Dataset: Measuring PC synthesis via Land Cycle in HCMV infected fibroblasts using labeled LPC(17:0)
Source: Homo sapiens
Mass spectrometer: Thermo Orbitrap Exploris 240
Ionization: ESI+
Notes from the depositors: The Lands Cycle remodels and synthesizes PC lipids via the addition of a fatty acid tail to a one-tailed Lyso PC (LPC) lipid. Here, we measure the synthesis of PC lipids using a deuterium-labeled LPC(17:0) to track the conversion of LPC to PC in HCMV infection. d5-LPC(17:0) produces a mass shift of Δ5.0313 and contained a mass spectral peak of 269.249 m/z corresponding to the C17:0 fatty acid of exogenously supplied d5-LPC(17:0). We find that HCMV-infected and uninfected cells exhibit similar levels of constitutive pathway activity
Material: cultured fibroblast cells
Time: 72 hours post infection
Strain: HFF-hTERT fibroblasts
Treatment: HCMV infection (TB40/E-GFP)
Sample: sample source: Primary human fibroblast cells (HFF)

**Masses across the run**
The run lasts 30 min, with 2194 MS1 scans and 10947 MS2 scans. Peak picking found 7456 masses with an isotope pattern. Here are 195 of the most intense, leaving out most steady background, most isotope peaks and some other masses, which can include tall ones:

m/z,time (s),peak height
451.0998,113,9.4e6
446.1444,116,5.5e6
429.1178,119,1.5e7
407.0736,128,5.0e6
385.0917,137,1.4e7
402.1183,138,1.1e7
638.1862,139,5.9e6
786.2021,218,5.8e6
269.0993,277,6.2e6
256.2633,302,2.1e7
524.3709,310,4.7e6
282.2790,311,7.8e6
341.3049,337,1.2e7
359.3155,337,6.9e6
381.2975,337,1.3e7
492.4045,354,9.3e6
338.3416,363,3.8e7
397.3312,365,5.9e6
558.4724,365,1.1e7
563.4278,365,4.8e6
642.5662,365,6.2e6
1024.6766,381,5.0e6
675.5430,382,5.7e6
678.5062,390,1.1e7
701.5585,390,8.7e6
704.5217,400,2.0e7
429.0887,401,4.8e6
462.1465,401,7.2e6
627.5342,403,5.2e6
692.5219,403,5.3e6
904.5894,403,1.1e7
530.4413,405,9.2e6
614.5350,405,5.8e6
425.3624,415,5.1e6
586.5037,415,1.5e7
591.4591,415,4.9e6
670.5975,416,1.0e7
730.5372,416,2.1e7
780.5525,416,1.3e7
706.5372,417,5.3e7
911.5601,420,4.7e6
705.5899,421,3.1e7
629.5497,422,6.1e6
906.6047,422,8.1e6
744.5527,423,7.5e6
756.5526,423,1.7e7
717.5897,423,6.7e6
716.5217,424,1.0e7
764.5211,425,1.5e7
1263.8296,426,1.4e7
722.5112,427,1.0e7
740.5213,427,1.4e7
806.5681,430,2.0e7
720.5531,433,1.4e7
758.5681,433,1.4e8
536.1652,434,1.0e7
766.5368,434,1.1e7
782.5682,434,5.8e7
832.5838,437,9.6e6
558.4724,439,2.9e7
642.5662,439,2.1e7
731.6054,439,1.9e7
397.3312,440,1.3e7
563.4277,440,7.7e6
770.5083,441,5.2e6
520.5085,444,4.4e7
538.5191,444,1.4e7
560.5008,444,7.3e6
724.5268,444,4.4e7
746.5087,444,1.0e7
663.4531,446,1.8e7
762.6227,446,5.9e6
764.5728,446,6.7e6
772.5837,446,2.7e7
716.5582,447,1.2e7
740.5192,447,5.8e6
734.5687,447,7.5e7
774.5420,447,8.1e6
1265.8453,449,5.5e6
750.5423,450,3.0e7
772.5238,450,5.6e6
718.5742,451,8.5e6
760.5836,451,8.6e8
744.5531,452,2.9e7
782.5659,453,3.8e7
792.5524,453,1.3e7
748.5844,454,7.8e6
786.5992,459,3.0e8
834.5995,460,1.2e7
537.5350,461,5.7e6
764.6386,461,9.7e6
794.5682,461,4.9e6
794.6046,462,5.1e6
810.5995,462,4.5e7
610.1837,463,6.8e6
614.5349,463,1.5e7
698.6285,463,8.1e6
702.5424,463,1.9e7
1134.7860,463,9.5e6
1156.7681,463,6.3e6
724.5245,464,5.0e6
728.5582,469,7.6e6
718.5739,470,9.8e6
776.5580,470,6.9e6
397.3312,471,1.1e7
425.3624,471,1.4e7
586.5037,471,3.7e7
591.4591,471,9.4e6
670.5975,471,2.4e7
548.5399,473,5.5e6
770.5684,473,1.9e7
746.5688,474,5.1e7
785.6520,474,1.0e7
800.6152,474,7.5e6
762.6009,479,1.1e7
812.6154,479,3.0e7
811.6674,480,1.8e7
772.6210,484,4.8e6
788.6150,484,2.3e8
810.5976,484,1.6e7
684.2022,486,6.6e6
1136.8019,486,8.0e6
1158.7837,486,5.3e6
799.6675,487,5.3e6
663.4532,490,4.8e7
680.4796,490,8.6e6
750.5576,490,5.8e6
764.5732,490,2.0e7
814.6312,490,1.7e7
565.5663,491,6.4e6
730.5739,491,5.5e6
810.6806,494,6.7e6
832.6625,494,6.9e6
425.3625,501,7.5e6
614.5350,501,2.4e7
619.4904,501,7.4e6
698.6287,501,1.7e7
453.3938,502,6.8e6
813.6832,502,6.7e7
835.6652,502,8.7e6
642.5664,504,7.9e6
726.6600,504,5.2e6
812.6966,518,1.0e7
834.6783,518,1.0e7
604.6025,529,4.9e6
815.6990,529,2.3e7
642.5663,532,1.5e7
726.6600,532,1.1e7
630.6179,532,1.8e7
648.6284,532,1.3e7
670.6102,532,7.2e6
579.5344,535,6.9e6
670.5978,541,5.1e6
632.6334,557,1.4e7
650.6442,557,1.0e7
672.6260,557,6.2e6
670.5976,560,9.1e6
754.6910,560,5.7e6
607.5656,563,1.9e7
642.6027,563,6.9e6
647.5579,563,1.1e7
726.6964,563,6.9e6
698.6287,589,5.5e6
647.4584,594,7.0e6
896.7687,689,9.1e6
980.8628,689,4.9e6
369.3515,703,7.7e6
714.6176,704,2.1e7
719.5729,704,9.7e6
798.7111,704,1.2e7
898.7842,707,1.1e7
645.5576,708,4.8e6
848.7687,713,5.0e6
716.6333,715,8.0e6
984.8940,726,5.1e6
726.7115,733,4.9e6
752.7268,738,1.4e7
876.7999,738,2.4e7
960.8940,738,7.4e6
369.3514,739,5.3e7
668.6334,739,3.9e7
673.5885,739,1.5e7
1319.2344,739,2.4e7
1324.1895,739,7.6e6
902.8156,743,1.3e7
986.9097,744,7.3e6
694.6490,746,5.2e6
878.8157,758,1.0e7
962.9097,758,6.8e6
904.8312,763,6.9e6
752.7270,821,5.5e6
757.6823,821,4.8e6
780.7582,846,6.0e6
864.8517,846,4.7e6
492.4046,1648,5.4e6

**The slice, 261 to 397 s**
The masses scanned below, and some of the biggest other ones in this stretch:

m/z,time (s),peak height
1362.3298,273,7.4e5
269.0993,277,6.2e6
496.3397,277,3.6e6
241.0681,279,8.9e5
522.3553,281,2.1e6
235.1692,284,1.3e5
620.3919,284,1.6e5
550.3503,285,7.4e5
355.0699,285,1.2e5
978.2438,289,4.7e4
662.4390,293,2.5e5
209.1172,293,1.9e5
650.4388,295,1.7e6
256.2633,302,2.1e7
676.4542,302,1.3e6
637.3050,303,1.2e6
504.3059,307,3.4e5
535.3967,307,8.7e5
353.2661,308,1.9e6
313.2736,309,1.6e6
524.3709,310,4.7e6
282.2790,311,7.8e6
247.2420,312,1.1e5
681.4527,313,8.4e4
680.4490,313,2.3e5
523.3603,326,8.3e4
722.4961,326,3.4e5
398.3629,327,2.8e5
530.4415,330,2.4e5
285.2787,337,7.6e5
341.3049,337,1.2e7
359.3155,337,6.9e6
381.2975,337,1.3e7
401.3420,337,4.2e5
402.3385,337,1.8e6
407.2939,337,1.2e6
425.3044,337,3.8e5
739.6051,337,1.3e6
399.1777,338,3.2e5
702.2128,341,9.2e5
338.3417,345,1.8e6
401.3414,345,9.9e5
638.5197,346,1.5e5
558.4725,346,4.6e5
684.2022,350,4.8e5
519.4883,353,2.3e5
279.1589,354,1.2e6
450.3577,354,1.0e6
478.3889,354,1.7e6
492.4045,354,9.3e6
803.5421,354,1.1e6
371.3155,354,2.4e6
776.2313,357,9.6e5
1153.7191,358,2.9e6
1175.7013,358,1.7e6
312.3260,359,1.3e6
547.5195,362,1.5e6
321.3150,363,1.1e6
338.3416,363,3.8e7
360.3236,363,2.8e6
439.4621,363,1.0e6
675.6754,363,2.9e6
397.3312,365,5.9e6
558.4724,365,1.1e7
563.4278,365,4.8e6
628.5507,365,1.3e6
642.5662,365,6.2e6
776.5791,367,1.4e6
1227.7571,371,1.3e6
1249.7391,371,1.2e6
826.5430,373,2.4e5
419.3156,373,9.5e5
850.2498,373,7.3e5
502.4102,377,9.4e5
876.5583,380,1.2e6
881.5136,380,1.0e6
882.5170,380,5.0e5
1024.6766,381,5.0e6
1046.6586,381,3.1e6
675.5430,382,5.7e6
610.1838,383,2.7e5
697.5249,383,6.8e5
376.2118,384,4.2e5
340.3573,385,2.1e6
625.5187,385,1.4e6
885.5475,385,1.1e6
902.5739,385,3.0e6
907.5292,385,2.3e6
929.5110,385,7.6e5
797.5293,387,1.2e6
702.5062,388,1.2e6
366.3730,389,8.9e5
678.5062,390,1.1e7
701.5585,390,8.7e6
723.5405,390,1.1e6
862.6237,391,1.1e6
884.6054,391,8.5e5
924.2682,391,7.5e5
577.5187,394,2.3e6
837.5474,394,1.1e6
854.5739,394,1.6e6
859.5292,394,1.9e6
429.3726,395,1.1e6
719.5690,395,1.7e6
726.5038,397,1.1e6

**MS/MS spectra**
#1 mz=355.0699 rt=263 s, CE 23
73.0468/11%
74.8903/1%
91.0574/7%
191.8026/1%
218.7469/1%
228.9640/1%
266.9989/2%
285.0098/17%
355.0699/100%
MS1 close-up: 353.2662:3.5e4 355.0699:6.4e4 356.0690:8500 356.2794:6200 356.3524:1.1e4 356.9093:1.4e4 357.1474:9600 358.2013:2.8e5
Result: Reads as siloxane background ion.

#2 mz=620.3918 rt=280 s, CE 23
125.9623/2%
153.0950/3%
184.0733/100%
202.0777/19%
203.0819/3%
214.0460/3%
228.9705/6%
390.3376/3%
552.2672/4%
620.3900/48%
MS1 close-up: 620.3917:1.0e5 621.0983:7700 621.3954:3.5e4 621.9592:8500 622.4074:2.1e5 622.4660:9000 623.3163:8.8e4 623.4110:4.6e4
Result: Composition C31H59NO9P+; not identified further. Likely class: Glycerophospholipids.
Fragment ions:
  620.3900 precursor
  184.0733 C5H15NO4P+

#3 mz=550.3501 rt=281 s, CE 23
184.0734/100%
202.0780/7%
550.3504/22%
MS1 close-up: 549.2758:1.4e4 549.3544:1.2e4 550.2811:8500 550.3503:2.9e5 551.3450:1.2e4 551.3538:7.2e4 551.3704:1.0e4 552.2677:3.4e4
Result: A weak lead: PC 19:1, C27H52NO8P, [M+H]+.
Fragment ions:
  550.3504 precursor
  184.0734 C5H15NO4P+

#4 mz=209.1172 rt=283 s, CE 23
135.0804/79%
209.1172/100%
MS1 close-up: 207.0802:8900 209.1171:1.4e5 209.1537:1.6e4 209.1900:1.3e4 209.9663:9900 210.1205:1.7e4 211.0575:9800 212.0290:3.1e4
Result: Composition C12H17O3+; not identified further.
Fragment ions:
  209.1172 precursor
  135.0804 C9H11O+ (loss of C3H6O2)

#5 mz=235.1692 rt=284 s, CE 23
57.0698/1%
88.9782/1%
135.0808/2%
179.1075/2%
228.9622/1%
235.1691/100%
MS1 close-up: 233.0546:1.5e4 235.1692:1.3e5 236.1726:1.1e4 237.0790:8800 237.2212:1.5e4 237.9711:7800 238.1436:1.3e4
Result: Composition C15H23O2+; not identified further.
Fragment ions:
  235.1691 precursor
  179.1075 C11H15O2+ (loss of C4H8)
  135.0808 C9H11O+ (loss of C6H12O)
  57.0698 C4H9+ (loss of C11H14O2)

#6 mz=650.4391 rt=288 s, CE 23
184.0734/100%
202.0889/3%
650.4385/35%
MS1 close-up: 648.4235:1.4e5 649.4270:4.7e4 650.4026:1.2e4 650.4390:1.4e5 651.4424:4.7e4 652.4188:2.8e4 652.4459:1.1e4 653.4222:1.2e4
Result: Ion C33H65NO9P+, likely [M+H]+ of C33H64NO9P; structure open. Likely class: Glycerophospholipids. A better scan would help confirm this.
Fragment ions:
  650.4385 precursor
  184.0734 C5H15NO4P+

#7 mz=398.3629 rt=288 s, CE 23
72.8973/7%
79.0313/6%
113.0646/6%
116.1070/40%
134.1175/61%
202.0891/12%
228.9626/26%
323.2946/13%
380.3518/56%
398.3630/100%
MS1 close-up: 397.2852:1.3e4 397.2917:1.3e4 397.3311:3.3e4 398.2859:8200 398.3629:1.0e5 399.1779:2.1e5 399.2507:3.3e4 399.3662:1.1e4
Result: Ion C24H48NO3+, likely [M+H]+ of C24H47NO3; structure open. Likely class: Fatty Acyls.
Fragment ions:
  398.3630 precursor
  380.3518 C24H46NO2+ (loss of H2O)
  323.2946 C21H39O2+ (loss of C3H9NO)
  134.1175 C6H16NO2+
  116.1070 C6H14NO+

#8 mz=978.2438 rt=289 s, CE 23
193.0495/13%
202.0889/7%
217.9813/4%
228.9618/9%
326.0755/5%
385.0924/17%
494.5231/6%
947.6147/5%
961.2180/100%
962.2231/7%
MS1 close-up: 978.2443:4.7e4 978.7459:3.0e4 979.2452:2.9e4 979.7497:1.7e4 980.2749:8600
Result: Likely O=C1OCCOC(=O)c2ccc(cc2)C(=O)OCCOC(=O)c2ccc(cc2)C(=O)OCCOC(=O)c2ccc(cc2)C(=O)OCCOC(=O)c2ccc(cc2)C(=O)OCCOC(=O)c2ccc1cc2 (C50H40O20, [M+NH4]+).
Fragment ions:
  961.2180 C50H41O20+ (loss of NH3)
  385.0924 C20H17O8+
  193.0495 C10H9O4+
Possible structures for C50H40O20 [M+NH4]+ (probability):
  O=C1OCCOC(=O)c2ccc(cc2)C(=O)OCCOC(=O)c2ccc(cc2)C(=O)OCCOC(=O)c2ccc(cc2)C(=O)OCCOC(=O)c2ccc(cc2)C(=O)OCCOC(=O)c2ccc1cc2: 0.79
  other: 0.21

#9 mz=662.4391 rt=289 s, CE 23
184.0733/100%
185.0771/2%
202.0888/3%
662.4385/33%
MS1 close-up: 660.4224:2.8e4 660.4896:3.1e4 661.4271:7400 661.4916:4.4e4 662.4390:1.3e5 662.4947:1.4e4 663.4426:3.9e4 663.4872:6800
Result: Ion C34H65NO9P+, likely [M+H-H2O]+ of C34H66NO10P; structure open. A better scan would help confirm this.
Fragment ions:
  662.4385 precursor
  184.0733 C5H15NO4P+

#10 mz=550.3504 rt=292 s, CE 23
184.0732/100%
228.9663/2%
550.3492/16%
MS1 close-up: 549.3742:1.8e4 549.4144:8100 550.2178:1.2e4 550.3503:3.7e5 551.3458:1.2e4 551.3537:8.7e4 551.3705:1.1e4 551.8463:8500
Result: A weak lead: PC 19:1, C27H52NO8P, [M+H]+.
Fragment ions:
  550.3492 precursor
  184.0732 C5H15NO4P+

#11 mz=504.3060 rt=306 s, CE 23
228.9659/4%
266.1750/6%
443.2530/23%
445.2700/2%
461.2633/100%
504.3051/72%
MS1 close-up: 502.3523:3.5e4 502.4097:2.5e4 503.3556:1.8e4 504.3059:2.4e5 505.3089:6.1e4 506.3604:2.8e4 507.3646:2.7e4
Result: Lipid LPE 18:0 (C23H48NO7P, [M+Na]+); chains and positions are not fixed.
Fragment ions:
  504.3051 precursor
  461.2633 C21H43NaO7P+ (loss of C2H5N)
  443.2530 C21H41NaO6P+ (loss of C2H7NO)
  266.1750 C15H24NO3+

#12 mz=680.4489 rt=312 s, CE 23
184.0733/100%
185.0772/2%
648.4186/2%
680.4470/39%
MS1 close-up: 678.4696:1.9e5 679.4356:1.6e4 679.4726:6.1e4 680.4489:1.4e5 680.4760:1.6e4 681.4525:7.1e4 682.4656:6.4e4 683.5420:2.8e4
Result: Composition C34H67NO10P+; not identified further. Likely class: Glycerophospholipids.
Fragment ions:
  680.4470 precursor
  184.0733 C5H15NO4P+

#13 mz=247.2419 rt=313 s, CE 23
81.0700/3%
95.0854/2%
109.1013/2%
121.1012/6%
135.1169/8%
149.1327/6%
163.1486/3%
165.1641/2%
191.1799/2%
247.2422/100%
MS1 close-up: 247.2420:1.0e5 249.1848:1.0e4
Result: Composition C18H31+; not identified further.
Fragment ions:
  247.2422 precursor
  191.1799 C14H23+ (loss of C4H8)
  165.1641 C12H21+ (loss of C6H10)
  163.1486 C12H19+ (loss of C6H12)
  149.1327 C11H17+ (loss of C7H14)
  135.1169 C10H15+ (loss of C8H16)
  121.1012 C9H13+ (loss of C9H18)
  109.1013 C8H13+ (loss of C10H18)
  95.0854 C7H11+ (loss of C11H20)
  81.0700 C6H9+ (loss of C12H22)

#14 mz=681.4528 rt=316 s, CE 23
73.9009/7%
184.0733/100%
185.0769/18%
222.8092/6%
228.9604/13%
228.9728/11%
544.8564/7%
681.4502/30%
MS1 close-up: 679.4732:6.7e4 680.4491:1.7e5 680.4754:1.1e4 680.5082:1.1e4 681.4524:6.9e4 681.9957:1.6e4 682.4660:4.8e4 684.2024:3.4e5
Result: A weak lead: PS 28:0, C34H66NO10P, [M+H]+. The selected precursor is its M+1 isotope peak.

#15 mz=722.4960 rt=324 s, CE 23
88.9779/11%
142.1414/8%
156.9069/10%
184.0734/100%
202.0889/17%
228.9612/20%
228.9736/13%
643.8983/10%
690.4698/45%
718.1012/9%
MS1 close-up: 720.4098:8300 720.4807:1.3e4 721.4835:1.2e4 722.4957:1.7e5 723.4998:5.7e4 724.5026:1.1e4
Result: Composition C37H73NO10P+; not identified further. Likely class: Glycerophospholipids.
Fragment ions:
  690.4698 C36H69NO9P+ (loss of CH4O)
  228.9736 C4H6O9P+
  184.0734 C5H15NO4P+

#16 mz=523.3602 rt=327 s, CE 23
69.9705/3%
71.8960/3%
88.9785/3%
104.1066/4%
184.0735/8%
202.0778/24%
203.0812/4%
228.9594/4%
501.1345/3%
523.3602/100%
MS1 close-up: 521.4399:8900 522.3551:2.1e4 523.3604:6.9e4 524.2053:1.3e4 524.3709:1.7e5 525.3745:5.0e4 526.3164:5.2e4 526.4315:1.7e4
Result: Best ion formula, uncertain: C26H53NO7P+. The selected precursor is its M+1 isotope peak.

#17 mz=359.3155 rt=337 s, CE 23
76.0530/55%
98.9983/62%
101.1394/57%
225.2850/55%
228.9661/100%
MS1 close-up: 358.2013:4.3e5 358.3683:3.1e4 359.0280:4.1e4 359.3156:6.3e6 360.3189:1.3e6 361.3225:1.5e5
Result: Best ion formula, uncertain: C21H43O4+. Much of the strong signal is not assigned to this ion.

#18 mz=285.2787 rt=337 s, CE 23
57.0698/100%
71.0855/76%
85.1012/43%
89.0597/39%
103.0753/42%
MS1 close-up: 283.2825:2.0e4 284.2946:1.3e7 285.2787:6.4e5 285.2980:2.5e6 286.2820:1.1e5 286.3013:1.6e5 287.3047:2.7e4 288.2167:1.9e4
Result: Composition C18H37O2+; not identified further. Likely class: Fatty Acyls. Possibly formed in the source.
Fragment ions:
  103.0753 C5H11O2+ (loss of C13H26)
  85.1012 C6H13+
  71.0855 C5H11+
  57.0698 C4H9+

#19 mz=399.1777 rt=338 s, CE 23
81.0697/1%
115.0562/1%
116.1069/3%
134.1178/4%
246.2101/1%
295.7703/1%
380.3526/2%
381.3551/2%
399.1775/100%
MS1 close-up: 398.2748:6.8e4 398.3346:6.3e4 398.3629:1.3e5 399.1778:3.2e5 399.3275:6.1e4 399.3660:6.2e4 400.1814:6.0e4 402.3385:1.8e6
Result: No confident match or formula.

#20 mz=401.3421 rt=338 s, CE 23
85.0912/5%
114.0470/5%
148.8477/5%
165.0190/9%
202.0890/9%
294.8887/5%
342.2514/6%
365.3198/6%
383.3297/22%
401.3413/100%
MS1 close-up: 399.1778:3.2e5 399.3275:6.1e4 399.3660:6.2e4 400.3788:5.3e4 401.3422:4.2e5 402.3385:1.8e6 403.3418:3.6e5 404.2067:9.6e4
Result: Best ion formula, uncertain: C27H45O2+. A better scan would help confirm this.

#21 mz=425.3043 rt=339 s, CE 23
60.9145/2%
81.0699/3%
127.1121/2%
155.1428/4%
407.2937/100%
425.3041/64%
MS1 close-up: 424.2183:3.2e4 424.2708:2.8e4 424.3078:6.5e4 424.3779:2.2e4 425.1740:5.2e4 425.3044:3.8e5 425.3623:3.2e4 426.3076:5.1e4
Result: Best ion formula, uncertain: C28H41O3+.
Fragment ions:
  425.3041 precursor
  407.2937 C28H39O2+ (loss of H2O)

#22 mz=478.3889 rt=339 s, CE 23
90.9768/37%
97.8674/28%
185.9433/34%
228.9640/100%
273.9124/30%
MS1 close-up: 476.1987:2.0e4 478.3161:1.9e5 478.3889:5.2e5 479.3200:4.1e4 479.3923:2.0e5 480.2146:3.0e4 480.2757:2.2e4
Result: Best ion formula, uncertain: C29H52NO4+. Much of the strong signal is not assigned to this ion.

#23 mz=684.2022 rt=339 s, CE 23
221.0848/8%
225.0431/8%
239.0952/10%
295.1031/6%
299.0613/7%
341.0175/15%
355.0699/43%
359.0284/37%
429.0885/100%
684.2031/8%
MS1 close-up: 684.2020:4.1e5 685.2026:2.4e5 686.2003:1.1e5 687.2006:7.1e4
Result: Reads as siloxane background ion.

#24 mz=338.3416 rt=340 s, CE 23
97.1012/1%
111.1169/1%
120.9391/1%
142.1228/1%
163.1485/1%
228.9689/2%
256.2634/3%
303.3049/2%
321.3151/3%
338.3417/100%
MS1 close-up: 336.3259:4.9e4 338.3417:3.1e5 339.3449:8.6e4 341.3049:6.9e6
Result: A weak lead: FA 22:1 amide, C22H43NO, [M+H]+.
Fragment ions:
  338.3417 precursor
  321.3151 C22H41O+ (loss of NH3)
  303.3049 C22H39+ (loss of H2O + NH3)
  256.2634 C16H34NO+ (loss of C6H10)
  163.1485 C12H19+
  142.1228 C8H16NO+ (loss of C14H28)
  111.1169 C8H15+
  97.1012 C7H13+

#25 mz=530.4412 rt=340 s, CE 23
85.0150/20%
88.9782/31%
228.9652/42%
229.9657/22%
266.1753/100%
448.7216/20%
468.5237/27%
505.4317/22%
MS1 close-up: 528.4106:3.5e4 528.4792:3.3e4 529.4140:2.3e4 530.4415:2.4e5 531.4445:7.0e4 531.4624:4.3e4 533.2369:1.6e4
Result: Best ion formula, uncertain: C30H60NO6+. A better scan would help confirm this.

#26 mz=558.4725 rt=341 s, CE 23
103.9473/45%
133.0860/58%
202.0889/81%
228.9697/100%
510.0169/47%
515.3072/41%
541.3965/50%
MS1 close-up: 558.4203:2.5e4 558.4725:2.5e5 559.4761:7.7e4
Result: Best ion formula, uncertain: C32H64NO6+. A better scan would help confirm this. Much of the strong signal is not assigned to this ion.

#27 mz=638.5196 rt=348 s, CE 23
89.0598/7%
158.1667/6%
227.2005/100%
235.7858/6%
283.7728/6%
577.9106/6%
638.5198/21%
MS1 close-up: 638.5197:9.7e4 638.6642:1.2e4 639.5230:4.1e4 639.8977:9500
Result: Candidate ion formulas, none certain: C34H72NO9+, score 0.60. Top candidate: [M+NH4]+ of C34H68O9.

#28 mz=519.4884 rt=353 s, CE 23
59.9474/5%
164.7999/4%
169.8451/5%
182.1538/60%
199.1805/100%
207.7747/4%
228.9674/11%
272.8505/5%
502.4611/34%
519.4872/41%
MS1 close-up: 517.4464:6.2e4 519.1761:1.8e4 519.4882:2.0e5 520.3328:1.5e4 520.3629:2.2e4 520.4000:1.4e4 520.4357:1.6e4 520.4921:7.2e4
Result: Best ion formula, uncertain: C33H63N2O2+.
Fragment ions:
  519.4872 precursor
  502.4611 C33H60NO2+ (loss of NH3)
  199.1805 C11H23N2O+
  182.1538 C11H20NO+

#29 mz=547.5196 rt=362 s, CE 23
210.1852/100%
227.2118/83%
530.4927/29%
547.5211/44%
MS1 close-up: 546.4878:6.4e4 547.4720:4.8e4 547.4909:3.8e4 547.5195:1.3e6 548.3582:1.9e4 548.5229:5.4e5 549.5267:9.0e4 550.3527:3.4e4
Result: Level 4: C35H67N2O2+.
Fragment ions:
  547.5211 precursor
  530.4927 C35H64NO2+ (loss of NH3)
  227.2118 C13H27N2O+
  210.1852 C13H24NO+

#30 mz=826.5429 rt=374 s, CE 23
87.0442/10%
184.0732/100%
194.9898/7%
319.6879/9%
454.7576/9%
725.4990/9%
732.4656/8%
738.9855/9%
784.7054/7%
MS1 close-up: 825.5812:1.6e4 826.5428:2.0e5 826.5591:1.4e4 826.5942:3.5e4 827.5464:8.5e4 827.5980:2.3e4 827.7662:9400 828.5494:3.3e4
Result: Composition C41H81NO13P+; not identified further. Likely class: Glycerophospholipids. This ion alone may not settle the call.
Fragment ions:
  732.4656 C34H71NO13P+ (loss of C7H10)
  184.0732 C5H15NO4P+
  87.0442 C4H7O2+

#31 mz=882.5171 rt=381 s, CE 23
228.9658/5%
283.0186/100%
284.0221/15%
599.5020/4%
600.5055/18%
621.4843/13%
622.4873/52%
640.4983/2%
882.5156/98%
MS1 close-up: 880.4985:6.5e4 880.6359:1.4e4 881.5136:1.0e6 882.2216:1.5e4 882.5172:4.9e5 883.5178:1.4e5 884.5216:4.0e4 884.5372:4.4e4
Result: Likely the lipid PI 36:4 (C45H79O13P, [M+Na]+). The selected precursor is its M+1 isotope peak.

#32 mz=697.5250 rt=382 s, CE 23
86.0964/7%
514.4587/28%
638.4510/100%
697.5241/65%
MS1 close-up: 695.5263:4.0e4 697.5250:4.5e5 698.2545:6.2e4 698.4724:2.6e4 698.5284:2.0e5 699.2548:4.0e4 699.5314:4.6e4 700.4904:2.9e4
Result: Lipid SM 32:1;O2 (C37H75N2O6P, [M+Na]+); chains and positions are not fixed.
Fragment ions:
  697.5241 precursor
  638.4510 C34H66NNaO6P+ (loss of C3H9N)
  514.4587 C32H61NNaO2+ (loss of C5H14NO4P)
  86.0964 C5H12N+

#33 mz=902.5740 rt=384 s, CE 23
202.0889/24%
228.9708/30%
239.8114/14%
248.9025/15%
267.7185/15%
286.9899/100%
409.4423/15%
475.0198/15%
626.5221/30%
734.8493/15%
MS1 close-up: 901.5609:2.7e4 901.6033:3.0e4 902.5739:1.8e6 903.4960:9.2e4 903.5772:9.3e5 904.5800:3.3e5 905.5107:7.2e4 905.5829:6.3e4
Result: Composition C47H85NO13P+; not identified further. This ion alone may not settle the call.

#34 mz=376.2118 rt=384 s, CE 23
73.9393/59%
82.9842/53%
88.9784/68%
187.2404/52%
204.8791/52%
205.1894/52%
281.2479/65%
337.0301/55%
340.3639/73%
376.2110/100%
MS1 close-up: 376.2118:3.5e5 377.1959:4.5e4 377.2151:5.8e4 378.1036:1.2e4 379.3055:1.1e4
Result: Best ion formula, uncertain: C21H30NO5+. This ion alone may not settle the call. Much of the strong signal is not assigned to this ion.

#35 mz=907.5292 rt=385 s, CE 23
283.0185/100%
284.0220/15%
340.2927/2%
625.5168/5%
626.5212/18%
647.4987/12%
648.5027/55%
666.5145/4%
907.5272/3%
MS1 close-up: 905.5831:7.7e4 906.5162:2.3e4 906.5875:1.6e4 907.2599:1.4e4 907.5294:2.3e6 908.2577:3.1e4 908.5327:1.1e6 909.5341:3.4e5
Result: Comes out with scan 33, and the two masses fit one molecule, C47H81O13P, as [M+NH4]+ there and [M+Na]+ here. Lipid PI 38:5 (C47H81O13P, [M+Na]+); chains and positions are not fixed.
Fragment ions:
  907.5272 precursor
  283.0185 C6H13NaO9P+

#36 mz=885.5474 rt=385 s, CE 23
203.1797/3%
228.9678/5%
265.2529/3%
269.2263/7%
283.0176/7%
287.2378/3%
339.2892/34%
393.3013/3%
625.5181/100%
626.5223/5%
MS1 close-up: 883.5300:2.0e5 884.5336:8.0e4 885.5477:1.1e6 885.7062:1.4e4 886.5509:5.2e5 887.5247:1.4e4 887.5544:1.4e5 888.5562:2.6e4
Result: Appears at about the same time as scan 35, and the two masses fit one molecule, C47H81O13P, as [M+Na]+ there and [M+H]+ here. That would make the ion C47H82O13P+.
Fragment ions:
  339.2892 C21H39O3+
  269.2263 C20H29+

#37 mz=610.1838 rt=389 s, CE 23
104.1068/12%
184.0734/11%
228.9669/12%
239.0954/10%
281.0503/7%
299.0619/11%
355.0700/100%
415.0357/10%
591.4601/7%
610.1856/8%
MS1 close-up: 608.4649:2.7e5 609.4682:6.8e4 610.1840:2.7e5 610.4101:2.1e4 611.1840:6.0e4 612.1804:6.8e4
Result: Reads as siloxane background ion.

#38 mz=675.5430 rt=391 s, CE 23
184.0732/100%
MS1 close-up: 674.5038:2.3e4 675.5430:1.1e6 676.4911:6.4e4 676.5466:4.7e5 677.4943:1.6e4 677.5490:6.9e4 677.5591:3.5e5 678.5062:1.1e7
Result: Elutes with scan 32, and the two masses fit one molecule, C37H75N2O6P, as [M+Na]+ there and [M+H]+ here. That would make the ion C37H76N2O6P+.
Fragment ions:
  184.0732 C5H15NO4P+

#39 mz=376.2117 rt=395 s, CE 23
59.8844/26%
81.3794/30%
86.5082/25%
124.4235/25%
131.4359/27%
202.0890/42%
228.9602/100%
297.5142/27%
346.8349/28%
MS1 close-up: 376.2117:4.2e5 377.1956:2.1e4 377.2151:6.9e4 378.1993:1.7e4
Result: Best ion formula, uncertain: C21H30NO5+. This ion alone may not settle the call. Much of the strong signal is not assigned to this ion.

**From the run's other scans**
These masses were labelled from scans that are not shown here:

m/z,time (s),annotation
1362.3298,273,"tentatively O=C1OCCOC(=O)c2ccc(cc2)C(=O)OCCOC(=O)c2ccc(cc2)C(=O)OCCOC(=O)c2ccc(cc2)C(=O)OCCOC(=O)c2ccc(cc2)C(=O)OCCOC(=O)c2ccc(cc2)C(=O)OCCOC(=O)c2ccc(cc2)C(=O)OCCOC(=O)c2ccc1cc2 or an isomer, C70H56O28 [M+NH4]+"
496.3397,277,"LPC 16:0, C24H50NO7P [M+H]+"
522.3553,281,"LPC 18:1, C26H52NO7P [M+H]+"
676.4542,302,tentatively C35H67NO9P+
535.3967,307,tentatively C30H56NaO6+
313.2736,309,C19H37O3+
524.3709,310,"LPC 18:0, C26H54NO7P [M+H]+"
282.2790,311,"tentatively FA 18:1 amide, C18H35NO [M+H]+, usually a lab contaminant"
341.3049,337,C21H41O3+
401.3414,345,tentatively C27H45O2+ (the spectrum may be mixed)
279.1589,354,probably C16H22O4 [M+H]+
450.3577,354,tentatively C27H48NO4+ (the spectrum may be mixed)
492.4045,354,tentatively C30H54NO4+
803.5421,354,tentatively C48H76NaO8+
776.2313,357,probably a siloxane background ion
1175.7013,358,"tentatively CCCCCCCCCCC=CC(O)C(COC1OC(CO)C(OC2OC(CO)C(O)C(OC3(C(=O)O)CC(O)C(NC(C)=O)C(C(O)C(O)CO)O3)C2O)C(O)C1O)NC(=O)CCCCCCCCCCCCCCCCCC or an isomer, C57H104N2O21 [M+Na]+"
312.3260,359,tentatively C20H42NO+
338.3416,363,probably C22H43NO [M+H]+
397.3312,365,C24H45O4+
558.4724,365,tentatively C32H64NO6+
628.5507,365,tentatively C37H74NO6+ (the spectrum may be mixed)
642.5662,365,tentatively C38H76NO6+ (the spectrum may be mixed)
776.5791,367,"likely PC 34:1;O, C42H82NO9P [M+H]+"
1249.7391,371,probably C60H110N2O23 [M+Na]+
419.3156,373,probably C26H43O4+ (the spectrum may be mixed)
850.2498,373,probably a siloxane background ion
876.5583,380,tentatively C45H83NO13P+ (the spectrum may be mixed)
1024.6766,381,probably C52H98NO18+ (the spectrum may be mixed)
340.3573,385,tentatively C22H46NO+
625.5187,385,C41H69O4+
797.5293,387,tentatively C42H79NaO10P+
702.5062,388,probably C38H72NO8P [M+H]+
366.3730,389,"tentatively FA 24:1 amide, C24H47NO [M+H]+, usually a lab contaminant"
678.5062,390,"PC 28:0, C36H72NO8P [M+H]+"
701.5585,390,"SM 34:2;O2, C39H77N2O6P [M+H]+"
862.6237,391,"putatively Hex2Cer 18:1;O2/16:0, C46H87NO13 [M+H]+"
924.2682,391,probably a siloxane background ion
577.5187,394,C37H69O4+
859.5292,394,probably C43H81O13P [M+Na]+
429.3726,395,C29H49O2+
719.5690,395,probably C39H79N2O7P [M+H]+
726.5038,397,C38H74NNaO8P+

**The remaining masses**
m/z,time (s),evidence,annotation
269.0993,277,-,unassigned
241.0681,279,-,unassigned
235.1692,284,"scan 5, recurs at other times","C15H23O2+ (perhaps background, or a peak's tail)"
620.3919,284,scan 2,C31H59NO9P+
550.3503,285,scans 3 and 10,"tentatively PC 19:1, C27H52NO8P [M+H]+"
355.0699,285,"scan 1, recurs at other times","probably a siloxane background ion (perhaps background, or a peak's tail)"
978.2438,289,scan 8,"likely O=C1OCCOC(=O)c2ccc(cc2)C(=O)OCCOC(=O)c2ccc(cc2)C(=O)OCCOC(=O)c2ccc(cc2)C(=O)OCCOC(=O)c2ccc(cc2)C(=O)OCCOC(=O)c2ccc1cc2, C50H40O20 [M+NH4]+, usually a lab contaminant"
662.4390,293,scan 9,probably C34H66NO10P [M+H-H2O]+
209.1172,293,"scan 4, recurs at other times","C12H17O3+ (perhaps background, or a peak's tail)"
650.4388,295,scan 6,probably C33H64NO9P [M+H]+
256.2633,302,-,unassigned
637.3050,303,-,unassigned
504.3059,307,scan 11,"LPE 18:0, C23H48NO7P [M+Na]+"
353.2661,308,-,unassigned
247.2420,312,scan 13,C18H31+
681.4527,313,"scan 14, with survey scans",probably an isotope peak of 680.4490
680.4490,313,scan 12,C34H67NO10P+
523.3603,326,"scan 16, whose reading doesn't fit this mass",unassigned
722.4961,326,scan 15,C37H73NO10P+
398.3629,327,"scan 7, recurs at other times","probably C24H47NO3 [M+H]+ (perhaps background, or a peak's tail)"
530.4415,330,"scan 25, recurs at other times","tentatively C30H60NO6+ (perhaps background, or a peak's tail)"
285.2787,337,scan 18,C18H37O2+
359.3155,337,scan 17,"tentatively C21H43O4+ (the spectrum may be mixed), which with 381.2975 and 739.6051 fits [M+H]+ of C21H42O4"
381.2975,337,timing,probably [M+Na]+ of the molecule that gives 359.3155 (tentatively C21H42O4)
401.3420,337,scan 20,tentatively C27H45O2+
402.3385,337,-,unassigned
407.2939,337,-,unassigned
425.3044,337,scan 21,tentatively C28H41O3+
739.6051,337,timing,probably [2M+Na]+ of the molecule that gives 359.3155 (tentatively C21H42O4)
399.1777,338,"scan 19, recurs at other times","unassigned (perhaps background, or a peak's tail)"
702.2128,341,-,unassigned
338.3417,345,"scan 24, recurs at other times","tentatively FA 22:1 amide, C22H43NO [M+H]+, usually a lab contaminant (perhaps background, or a peak's tail)"
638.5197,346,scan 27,unassigned
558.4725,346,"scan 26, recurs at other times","tentatively C32H64NO6+ (the spectrum may be mixed) (perhaps background, or a peak's tail)"
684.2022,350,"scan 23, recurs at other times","probably a siloxane background ion (perhaps background, or a peak's tail)"
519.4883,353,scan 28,tentatively C33H63N2O2+
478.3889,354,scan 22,tentatively C29H52NO4+ (the spectrum may be mixed)
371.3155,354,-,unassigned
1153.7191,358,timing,probably [M+H]+ of the molecule that gives 1175.7013 (C57H104N2O21)
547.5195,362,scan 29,C35H67N2O2+
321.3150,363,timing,probably [M+H-NH3]+ of the molecule that gives 338.3416 (C22H43NO)
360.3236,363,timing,probably [M+Na]+ of the molecule that gives 338.3416 (C22H43NO)
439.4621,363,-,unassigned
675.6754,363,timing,probably [2M+H]+ of the molecule that gives 338.3416 (C22H43NO)
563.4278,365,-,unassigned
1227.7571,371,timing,probably [M+H]+ of the molecule that gives 1249.7391 (C60H110N2O23)
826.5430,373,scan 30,probably C41H81NO13P+
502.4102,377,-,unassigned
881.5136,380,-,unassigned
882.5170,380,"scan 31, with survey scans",probably an isotope peak of 881.5136
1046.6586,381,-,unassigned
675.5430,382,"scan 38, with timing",probably [M+H]+ of the molecule that gives 697.5249 (SM 32:1;O2)
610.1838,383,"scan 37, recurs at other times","probably a siloxane background ion (perhaps background, or a peak's tail)"
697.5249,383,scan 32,"SM 32:1;O2, C37H75N2O6P [M+Na]+"
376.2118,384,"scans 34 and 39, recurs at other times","tentatively C21H30NO5+ (the spectrum may be mixed) (perhaps background, or a peak's tail)"
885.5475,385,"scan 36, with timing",probably [M+H]+ of the molecule that gives 907.5292 (PI 38:5)
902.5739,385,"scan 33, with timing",probably [M+NH4]+ of the molecule that gives 907.5292 (PI 38:5)
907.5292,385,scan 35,"PI 38:5, C47H81O13P [M+Na]+"
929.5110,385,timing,probably [M+2Na-H]+ of the molecule that gives 907.5292 (PI 38:5)
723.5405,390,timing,probably [M+Na]+ of the molecule that gives 701.5585 (SM 34:2;O2)
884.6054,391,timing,probably [M+Na]+ of the molecule that gives 862.6237 (putatively Hex2Cer 18:1;O2/16:0)
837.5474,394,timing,probably [M+H]+ of the molecule that gives 859.5292 (C43H81O13P)
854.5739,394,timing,probably [M+NH4]+ of the molecule that gives 859.5292 (C43H81O13P)

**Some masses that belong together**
- At 337 s, 3 masses probably come from one molecule, C21H42O4: 359.3155 [M+H]+, 381.2975 [M+Na]+ and 739.6051 [2M+Na]+.
- At 358 s, 2 masses probably come from one molecule, tentatively CCCCCCCCCCC=CC(O)C(COC1OC(CO)C(OC2OC(CO)C(O)C(OC3(C(=O)O)CC(O)C(NC(C)=O)C(C(O)C(O)CO)O3)C2O)C(O)C1O)NC(=O)CCCCCCCCCCCCCCCCCC or an isomer (C57H104N2O21): 1175.7013 [M+Na]+ and 1153.7191 [M+H]+.
- At 363 s, 4 masses probably come from one molecule, C22H43NO: 338.3416 [M+H]+, 360.3236 [M+Na]+, 675.6754 [2M+H]+ and 321.3150 [M+H-NH3]+.
- At 371 s, 2 masses probably come from one molecule, C60H110N2O23: 1249.7391 [M+Na]+ and 1227.7571 [M+H]+.
- At 383 s, 2 masses probably come from one molecule, SM 32:1;O2 (C37H75N2O6P): 697.5249 [M+Na]+ and 675.5430 [M+H]+.
- At 385 s, 4 masses probably come from one molecule, PI 38:5 (C47H81O13P): 907.5292 [M+Na]+, 885.5475 [M+H]+, 902.5739 [M+NH4]+ and 929.5110 [M+2Na-H]+.
- At 390 s, 2 masses probably come from one molecule, SM 34:2;O2 (C39H77N2O6P): 701.5585 [M+H]+ and 723.5405 [M+Na]+.
- At 391 s, 2 masses probably come from one molecule, putatively Hex2Cer 18:1;O2/16:0 (C46H87NO13): 862.6237 [M+H]+ and 884.6054 [M+Na]+.
- At 394 s, 3 masses probably come from one molecule, C43H81O13P: 859.5292 [M+Na]+, 837.5474 [M+H]+ and 854.5739 [M+NH4]+.